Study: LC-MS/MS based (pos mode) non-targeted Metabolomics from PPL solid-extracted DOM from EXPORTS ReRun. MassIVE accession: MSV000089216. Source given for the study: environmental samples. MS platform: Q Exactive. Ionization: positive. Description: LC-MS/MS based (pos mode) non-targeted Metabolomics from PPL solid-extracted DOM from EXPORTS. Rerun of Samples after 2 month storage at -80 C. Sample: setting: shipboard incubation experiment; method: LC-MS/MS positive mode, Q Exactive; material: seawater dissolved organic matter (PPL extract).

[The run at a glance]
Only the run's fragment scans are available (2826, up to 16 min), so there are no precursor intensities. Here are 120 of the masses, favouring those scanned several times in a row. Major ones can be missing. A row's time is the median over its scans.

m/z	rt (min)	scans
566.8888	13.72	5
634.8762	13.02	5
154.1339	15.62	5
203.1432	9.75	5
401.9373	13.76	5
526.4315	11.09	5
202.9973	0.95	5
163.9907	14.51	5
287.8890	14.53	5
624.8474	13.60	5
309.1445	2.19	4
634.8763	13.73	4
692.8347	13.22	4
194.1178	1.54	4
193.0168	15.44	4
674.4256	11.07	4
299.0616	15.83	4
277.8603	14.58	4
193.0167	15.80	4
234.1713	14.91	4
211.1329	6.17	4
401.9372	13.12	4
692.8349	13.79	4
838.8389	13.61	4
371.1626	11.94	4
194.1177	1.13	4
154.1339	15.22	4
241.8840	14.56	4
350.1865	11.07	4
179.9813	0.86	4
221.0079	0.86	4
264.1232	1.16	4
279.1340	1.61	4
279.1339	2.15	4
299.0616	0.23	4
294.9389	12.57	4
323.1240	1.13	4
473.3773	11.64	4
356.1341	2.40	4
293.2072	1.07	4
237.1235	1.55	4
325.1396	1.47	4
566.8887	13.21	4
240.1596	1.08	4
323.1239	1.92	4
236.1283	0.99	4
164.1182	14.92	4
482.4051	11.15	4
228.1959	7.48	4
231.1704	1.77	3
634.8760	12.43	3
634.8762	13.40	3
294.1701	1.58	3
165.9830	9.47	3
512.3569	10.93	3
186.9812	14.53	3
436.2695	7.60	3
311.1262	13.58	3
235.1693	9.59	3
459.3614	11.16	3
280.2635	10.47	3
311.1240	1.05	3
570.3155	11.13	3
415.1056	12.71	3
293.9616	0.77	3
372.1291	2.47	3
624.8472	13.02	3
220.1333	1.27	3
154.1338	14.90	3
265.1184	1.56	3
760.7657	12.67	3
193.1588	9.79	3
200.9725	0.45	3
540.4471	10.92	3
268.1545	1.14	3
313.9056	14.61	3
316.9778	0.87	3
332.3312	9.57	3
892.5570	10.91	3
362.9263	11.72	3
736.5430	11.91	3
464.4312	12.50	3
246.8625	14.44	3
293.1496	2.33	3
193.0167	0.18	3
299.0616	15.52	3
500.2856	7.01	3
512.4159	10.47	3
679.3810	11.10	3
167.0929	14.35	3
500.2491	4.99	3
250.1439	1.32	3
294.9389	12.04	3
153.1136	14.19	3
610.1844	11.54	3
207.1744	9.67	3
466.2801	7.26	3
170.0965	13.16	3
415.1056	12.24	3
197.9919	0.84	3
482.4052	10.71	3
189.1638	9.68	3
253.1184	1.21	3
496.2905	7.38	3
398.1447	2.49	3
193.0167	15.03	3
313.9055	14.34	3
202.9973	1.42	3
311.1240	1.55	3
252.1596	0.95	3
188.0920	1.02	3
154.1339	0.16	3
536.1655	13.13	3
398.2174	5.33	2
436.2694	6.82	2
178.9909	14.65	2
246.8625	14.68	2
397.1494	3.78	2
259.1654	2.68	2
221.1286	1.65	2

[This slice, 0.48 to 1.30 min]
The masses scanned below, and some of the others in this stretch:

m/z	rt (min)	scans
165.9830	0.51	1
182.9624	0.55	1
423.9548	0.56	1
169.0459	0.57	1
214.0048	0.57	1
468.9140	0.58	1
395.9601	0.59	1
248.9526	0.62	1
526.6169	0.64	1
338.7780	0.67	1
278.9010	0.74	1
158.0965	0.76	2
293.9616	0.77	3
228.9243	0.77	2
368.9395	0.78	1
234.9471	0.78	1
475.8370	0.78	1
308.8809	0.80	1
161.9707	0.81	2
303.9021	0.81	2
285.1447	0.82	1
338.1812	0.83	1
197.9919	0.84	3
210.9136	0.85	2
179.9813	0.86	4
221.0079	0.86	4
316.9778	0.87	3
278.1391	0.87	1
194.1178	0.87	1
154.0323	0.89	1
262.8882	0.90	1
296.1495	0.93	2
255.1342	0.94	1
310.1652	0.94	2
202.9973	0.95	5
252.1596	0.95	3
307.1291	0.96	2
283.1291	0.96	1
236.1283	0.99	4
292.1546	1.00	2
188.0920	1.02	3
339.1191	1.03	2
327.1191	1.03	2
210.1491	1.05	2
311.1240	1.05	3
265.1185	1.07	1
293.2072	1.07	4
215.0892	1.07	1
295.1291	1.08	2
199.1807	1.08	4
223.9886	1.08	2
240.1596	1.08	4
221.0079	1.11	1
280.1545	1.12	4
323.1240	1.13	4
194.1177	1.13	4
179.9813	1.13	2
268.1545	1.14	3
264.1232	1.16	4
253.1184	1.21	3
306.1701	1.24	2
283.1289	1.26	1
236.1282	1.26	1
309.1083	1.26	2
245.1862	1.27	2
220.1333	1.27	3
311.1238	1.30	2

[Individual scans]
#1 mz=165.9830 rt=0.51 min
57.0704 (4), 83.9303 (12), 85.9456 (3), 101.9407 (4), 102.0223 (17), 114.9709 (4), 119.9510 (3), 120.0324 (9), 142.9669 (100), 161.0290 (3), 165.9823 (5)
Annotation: Likely inorganic or metal-containing ion. (p = 0.80)

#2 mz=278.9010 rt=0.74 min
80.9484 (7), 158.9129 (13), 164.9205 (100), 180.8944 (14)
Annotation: Likely inorganic or metal-containing ion. (p = 0.80)

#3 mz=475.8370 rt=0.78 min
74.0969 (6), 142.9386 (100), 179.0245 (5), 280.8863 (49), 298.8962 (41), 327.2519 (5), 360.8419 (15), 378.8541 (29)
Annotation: Likely inorganic or metal-containing ion. (p = 0.80)

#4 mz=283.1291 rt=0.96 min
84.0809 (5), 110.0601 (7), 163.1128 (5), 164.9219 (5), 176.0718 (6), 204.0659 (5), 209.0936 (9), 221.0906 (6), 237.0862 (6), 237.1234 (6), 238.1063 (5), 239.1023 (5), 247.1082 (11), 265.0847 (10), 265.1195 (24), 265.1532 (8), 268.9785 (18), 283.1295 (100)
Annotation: C13H19N2O5+; most likely C13H18N2O5 as [M+H]+. No structure assigned. (p = 0.81).
Chance of each structure for C13H18N2O5 [M+H]+: O=C1COCCN1c1ccc(NCC(O)CO)c(O)c1 (in silico) (0.09); O=C1COCCN1c1ccc(NCC(O)CO)cc1O (in silico) (0.03); none of these (0.88)
Assigned peaks: 283.1295 C13H19N2O5+ precursor; 265.1195 C13H17N2O4+ loss of H2O; 247.1082 C13H15N2O3+ loss of 2 H2O; 237.1234 C12H17N2O3+ loss of CH2O2; 204.0659 C11H10NO3+; 176.0718 C10H10NO2+; 163.1128 C11H15O+; 110.0601 C6H8NO+; 84.0809 C5H10N+

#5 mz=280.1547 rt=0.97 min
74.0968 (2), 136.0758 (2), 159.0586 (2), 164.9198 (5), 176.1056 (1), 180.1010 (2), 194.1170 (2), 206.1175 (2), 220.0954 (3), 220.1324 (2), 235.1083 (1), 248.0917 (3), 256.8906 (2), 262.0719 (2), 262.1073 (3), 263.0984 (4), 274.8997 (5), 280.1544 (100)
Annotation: Best ion formula, uncertain: C15H22NO4+.

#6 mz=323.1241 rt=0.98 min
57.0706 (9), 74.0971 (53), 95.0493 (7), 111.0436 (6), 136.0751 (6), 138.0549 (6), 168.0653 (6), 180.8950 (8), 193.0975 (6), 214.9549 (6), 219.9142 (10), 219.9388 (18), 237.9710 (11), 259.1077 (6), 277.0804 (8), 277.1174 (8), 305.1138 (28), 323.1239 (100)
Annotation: Best ion formula, uncertain: C15H19N2O6+. (p = 0.64).
Assigned peaks: 323.1239 C15H19N2O6+ precursor; 305.1138 C15H17N2O5+ loss of H2O; 259.1077 C14H15N2O3+ loss of CH2O2 + H2O; 193.0975 C10H13N2O2+; 168.0653 C8H10NO3+; 138.0549 C7H8NO2+; 136.0751 C8H10NO+; 111.0436 C6H7O2+; 95.0493 C6H7O+; 74.0971 C4H12N+; 57.0706 C4H9+

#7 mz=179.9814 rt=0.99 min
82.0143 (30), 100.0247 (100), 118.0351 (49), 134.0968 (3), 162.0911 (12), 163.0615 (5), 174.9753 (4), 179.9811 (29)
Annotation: Precursor loses SO3 to 100.0247.

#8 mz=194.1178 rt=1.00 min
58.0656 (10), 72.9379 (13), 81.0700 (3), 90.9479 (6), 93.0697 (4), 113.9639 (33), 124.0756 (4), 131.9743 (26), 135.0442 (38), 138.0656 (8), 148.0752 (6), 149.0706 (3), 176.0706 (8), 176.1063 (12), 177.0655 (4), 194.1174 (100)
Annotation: Tentatively (4-carboxyphenyl)methyl-trimethylazanium, C[N+](C)(C)Cc1ccc(C(=O)O)cc1 (C11H16NO2, [M]+).

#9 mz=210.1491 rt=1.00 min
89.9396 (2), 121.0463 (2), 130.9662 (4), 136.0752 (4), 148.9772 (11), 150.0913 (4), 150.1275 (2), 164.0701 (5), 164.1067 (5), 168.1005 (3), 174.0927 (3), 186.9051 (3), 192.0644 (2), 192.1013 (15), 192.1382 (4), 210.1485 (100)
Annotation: Best ion formula, uncertain: C12H20NO2+.

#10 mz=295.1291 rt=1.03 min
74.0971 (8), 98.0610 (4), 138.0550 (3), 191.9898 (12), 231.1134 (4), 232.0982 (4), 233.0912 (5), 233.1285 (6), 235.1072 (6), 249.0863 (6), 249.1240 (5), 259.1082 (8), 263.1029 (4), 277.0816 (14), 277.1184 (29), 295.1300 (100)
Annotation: Best ion formula, uncertain: C14H19N2O5+. (p = 0.77).
Assigned peaks: 295.1300 C14H19N2O5+ precursor; 277.1184 C14H17N2O4+ loss of H2O; 263.1029 C13H15N2O4+ loss of CH4O; 259.1082 C14H15N2O3+ loss of 2 H2O; 249.1240 C13H17N2O3+ loss of CH2O2; 233.1285 C13H17N2O2+ loss of CH2O3; 232.0982 C13H14NO3+ loss of CH5NO2; 231.1134 C13H15N2O2+ loss of CH2O2 + H2O; 138.0550 C7H8NO2+; 98.0610 C5H8NO+; 74.0971 C4H12N+

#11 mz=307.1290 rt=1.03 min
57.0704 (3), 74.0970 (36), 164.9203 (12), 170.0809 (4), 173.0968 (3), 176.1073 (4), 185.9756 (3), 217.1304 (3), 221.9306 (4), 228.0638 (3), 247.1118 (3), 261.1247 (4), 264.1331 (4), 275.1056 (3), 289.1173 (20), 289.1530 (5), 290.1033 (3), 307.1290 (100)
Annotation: Best ion formula, uncertain: C15H19N2O5+. A better scan would help confirm this. (p = 0.79).
Assigned peaks: 307.1290 C15H19N2O5+ precursor; 290.1033 C15H16NO5+ loss of NH3; 261.1247 C14H17N2O3+ loss of CH2O2; 176.1073 C11H14NO+; 173.0968 C12H13O+; 170.0809 C8H12NO3+; 74.0970 C4H12N+; 57.0704 C4H9+

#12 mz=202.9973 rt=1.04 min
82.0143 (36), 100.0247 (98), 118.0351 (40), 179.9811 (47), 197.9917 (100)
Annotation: Likely magnesium adduct ion: MgC4H7N2O4S+. (p = 0.50)

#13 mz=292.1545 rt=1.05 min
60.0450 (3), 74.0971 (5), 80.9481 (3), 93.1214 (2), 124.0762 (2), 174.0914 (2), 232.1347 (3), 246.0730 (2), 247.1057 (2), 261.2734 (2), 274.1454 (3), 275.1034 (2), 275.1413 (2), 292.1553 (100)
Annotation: C16H22NO4+; most likely C16H21NO4 as [M+H]+. No structure assigned. (p = 0.79).
Assigned peaks: 292.1553 C16H22NO4+ precursor; 274.1454 C16H20NO3+ loss of H2O; 232.1347 C14H18NO2+ loss of C2H4O2; 174.0914 C11H12NO+; 124.0762 C7H10NO+; 74.0971 C4H12N+; 60.0450 C2H6NO+

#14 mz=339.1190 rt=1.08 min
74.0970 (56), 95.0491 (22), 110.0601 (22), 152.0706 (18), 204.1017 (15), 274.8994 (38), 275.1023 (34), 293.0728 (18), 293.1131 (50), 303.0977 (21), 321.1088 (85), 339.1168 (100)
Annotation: Best ion formula, uncertain: C15H19N2O7+. A better scan would help confirm this. (p = 0.83).
Chance of each structure for C15H18N2O7 [M+H]+: COc1cc(N2C(=O)NC(CCC(=O)O)C2=O)cc(OC)c1OC (0.10); none of these (0.90)
Assigned peaks: 339.1168 C15H19N2O7+ precursor; 321.1088 C15H17N2O6+ loss of H2O; 303.0977 C15H15N2O5+ loss of 2 H2O; 293.1131 C14H17N2O5+ loss of CH2O2; 204.1017 C12H14NO2+; 152.0706 C8H10NO2+; 110.0601 C6H8NO+; 95.0491 C6H7O+; 74.0970 C4H12N+

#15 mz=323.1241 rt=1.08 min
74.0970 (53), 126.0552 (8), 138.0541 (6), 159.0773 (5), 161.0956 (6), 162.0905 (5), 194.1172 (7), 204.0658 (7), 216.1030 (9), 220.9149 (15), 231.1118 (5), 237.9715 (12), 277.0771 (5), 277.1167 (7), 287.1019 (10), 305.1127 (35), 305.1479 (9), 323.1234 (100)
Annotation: Best ion formula, uncertain: C15H19N2O6+.

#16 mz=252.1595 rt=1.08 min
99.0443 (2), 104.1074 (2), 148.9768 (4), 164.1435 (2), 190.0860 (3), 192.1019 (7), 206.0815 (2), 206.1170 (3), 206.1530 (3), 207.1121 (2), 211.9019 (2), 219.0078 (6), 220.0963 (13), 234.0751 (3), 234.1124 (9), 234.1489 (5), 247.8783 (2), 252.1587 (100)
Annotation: Best ion formula, uncertain: C14H22NO3+.

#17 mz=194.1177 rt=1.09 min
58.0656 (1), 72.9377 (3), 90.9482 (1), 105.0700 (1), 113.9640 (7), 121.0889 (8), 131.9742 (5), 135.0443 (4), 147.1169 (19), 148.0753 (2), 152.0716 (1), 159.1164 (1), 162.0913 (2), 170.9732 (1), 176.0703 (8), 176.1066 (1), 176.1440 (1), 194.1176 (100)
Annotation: Ion formula C11H16NO2+; adduct and structure open.

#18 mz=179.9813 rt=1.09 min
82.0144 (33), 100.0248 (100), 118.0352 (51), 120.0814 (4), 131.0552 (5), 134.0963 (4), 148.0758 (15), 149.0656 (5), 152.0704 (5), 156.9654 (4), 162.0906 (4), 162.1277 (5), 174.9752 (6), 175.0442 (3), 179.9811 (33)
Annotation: Precursor loses SO3 to 100.0248.

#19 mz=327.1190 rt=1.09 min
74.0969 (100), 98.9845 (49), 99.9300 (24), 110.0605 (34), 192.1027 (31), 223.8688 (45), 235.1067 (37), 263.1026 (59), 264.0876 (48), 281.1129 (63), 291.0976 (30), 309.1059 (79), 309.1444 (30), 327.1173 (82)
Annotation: Best ion formula, uncertain: C14H19N2O7+. A better scan would help confirm this.

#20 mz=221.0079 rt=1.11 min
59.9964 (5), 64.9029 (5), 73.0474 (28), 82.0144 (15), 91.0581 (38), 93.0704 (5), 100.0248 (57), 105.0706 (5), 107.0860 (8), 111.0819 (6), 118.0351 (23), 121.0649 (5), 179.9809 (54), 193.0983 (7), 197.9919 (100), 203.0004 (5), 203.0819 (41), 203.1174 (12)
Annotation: Not annotated.

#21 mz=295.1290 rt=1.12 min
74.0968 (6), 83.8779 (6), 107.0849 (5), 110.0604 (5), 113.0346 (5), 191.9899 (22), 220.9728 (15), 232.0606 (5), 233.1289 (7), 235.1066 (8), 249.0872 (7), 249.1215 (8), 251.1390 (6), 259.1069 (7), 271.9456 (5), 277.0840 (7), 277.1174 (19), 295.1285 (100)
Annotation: C14H19N2O5+; most likely C14H18N2O5 as [M+H]+. No structure assigned.

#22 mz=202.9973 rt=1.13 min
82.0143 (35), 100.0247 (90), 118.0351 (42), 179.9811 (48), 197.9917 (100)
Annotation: Likely magnesium adduct ion: MgC4H7N2O4S+. (p = 0.50)

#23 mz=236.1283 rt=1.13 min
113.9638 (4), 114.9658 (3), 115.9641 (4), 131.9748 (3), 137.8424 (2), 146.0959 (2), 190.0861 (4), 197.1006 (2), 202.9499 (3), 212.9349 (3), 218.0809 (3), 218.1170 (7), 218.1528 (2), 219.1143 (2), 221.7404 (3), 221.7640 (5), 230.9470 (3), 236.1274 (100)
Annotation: Best ion formula, uncertain: C13H18NO3+.

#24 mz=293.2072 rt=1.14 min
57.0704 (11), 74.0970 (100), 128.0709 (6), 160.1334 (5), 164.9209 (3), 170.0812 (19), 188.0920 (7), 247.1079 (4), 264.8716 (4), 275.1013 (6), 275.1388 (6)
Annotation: Best ion formula, uncertain: C13H29N2O5+. This ion alone may not settle the call. (p = 0.68).
Assigned peaks: 160.1334 C8H18NO2+; 128.0709 C6H10NO2+; 74.0970 C4H12N+; 57.0704 C4H9+

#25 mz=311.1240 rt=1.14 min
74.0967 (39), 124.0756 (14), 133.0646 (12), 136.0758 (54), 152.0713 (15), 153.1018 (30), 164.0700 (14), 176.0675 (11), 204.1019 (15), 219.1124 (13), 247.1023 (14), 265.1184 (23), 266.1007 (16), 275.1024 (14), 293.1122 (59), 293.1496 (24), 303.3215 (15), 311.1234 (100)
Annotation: Best ion formula, uncertain: C14H19N2O6+. (p = 0.73).
Chance of each structure for C14H18N2O6 [M+H]+: 3-formyl-tyrosinyl-threonine, CC(O)C(NC(=O)C(N)Cc1ccc(O)c(C=O)c1)C(=O)O (0.17); none of these (0.83)
Assigned peaks: 311.1234 C14H19N2O6+ precursor; 275.1024 C14H15N2O4+ loss of 2 H2O; 265.1184 C13H17N2O4+ loss of CH2O2; 204.1019 C12H14NO2+; 153.1018 C8H13N2O+; 152.0713 C8H10NO2+; 136.0758 C8H10NO+; 133.0646 C9H9O+; 124.0756 C7H10NO+; 74.0967 C4H12N+

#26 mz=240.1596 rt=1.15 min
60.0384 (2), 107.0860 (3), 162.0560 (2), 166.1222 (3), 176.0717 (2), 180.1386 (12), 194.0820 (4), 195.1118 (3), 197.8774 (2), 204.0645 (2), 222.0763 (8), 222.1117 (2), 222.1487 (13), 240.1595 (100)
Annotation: Ion formula C13H22NO3+; adduct and structure open. A better scan would help confirm this. (p = 0.96).
Assigned peaks: 240.1595 C13H22NO3+ precursor; 222.1487 C13H20NO2+ loss of H2O; 180.1386 C11H18NO+ loss of C2H4O2; 166.1222 C10H16NO+ loss of C3H6O2; 107.0860 C8H11+

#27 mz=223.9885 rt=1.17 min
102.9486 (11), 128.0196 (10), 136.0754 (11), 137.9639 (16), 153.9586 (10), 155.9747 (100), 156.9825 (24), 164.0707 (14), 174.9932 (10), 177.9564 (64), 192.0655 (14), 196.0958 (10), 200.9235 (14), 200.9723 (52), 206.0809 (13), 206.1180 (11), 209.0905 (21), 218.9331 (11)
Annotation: Likely inorganic or metal-containing ion. (p = 0.80)

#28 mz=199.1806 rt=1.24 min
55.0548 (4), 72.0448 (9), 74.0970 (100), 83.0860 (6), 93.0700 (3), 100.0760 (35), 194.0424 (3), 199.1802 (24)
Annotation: C11H23N2O+; most likely C11H22N2O as [M+H]+. No structure assigned. (p = 0.95). Likely class: Organic carbonic acids and derivatives.
Chance of each structure for C11H22N2O [M+H]+: 3-cyclohexyl-1,1-diethylurea, CCN(CC)C(=O)NC1CCCCC1 (0.20); none of these (0.80)
Assigned peaks: 199.1802 C11H23N2O+ precursor; 100.0760 C5H10NO+ loss of C6H13N; 83.0860 C6H11+; 74.0970 C4H12N+; 72.0448 C3H6NO+

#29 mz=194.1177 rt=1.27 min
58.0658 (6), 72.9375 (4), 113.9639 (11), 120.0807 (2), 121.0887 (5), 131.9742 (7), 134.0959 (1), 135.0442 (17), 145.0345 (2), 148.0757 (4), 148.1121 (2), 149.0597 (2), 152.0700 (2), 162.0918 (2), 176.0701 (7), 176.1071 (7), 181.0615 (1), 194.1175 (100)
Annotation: C11H16NO2+; most likely C11H15NO2 as [M+H]+. No structure assigned. (p = 0.72).
Assigned peaks: 194.1175 C11H16NO2+ precursor; 176.1071 C11H14NO+ loss of H2O; 162.0918 C10H12NO+ loss of CH4O; 149.0597 C9H9O2+ loss of C2H7N; 148.1121 C10H14N+ loss of CH2O2; 148.0757 C9H10NO+ loss of C2H6O; 135.0442 C8H7O2+ loss of C3H9N; 134.0959 C9H12N+ loss of C2H4O2; 121.0887 C8H11N+•; 120.0807 C8H10N+ loss of C3H6O2; 58.0658 C3H8N+

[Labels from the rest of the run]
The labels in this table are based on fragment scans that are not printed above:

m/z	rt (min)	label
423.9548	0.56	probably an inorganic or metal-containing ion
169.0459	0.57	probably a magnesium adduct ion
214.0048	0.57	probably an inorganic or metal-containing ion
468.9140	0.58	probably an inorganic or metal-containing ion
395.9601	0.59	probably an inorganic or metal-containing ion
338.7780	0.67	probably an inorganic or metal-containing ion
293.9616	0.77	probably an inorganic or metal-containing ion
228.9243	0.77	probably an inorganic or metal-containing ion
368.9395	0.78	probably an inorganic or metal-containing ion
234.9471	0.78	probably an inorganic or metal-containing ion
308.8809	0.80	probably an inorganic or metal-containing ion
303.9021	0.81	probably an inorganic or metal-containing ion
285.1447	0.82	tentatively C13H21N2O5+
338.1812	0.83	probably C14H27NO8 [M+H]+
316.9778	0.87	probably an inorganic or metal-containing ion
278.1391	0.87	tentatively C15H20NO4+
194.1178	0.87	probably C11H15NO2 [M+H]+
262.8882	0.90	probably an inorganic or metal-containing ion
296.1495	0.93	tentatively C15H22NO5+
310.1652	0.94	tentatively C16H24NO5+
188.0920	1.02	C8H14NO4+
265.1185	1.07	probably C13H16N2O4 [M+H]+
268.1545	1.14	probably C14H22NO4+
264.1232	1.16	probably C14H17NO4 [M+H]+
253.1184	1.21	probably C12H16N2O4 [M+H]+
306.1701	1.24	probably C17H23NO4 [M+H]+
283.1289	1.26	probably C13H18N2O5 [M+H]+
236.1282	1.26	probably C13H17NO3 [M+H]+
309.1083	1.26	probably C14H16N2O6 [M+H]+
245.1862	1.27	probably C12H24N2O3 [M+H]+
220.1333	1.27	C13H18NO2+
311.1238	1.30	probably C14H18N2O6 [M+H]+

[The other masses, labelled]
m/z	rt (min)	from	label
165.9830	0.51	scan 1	probably an inorganic or metal-containing ion
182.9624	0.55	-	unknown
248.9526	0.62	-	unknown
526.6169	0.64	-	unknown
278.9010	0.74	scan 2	probably an inorganic or metal-containing ion
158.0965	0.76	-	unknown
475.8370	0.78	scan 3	probably an inorganic or metal-containing ion
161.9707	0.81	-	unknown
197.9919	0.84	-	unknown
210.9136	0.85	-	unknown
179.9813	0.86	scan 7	unknown
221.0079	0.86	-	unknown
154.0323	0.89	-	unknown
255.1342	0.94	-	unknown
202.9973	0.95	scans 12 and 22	probably a magnesium adduct ion
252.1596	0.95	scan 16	tentatively C14H22NO3+
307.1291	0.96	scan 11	tentatively C15H19N2O5+
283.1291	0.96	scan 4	probably C13H18N2O5 [M+H]+
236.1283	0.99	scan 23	tentatively C13H18NO3+
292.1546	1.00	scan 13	probably C16H21NO4 [M+H]+
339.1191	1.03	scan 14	tentatively C15H19N2O7+
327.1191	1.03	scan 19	tentatively C14H19N2O7+
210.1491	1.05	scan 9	tentatively C12H20NO2+
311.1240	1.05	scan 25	tentatively C14H19N2O6+
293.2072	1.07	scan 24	tentatively C13H29N2O5+
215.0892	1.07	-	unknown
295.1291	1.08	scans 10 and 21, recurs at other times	probably C14H18N2O5 [M+H]+ (perhaps background, or a peak's tail)
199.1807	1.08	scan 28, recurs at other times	probably C11H22N2O [M+H]+ (perhaps background, or a peak's tail)
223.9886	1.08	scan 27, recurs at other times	probably an inorganic or metal-containing ion (perhaps background, or a peak's tail)
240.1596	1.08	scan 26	probably C13H22NO3+
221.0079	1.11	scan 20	unknown
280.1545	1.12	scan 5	tentatively C15H22NO4+
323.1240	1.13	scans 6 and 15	tentatively C15H19N2O6+
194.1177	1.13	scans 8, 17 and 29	tentatively (4-carboxyphenyl)methyl-trimethylazanium, C11H16NO2 [M]+, usually a lab contaminant
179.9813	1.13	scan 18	unknown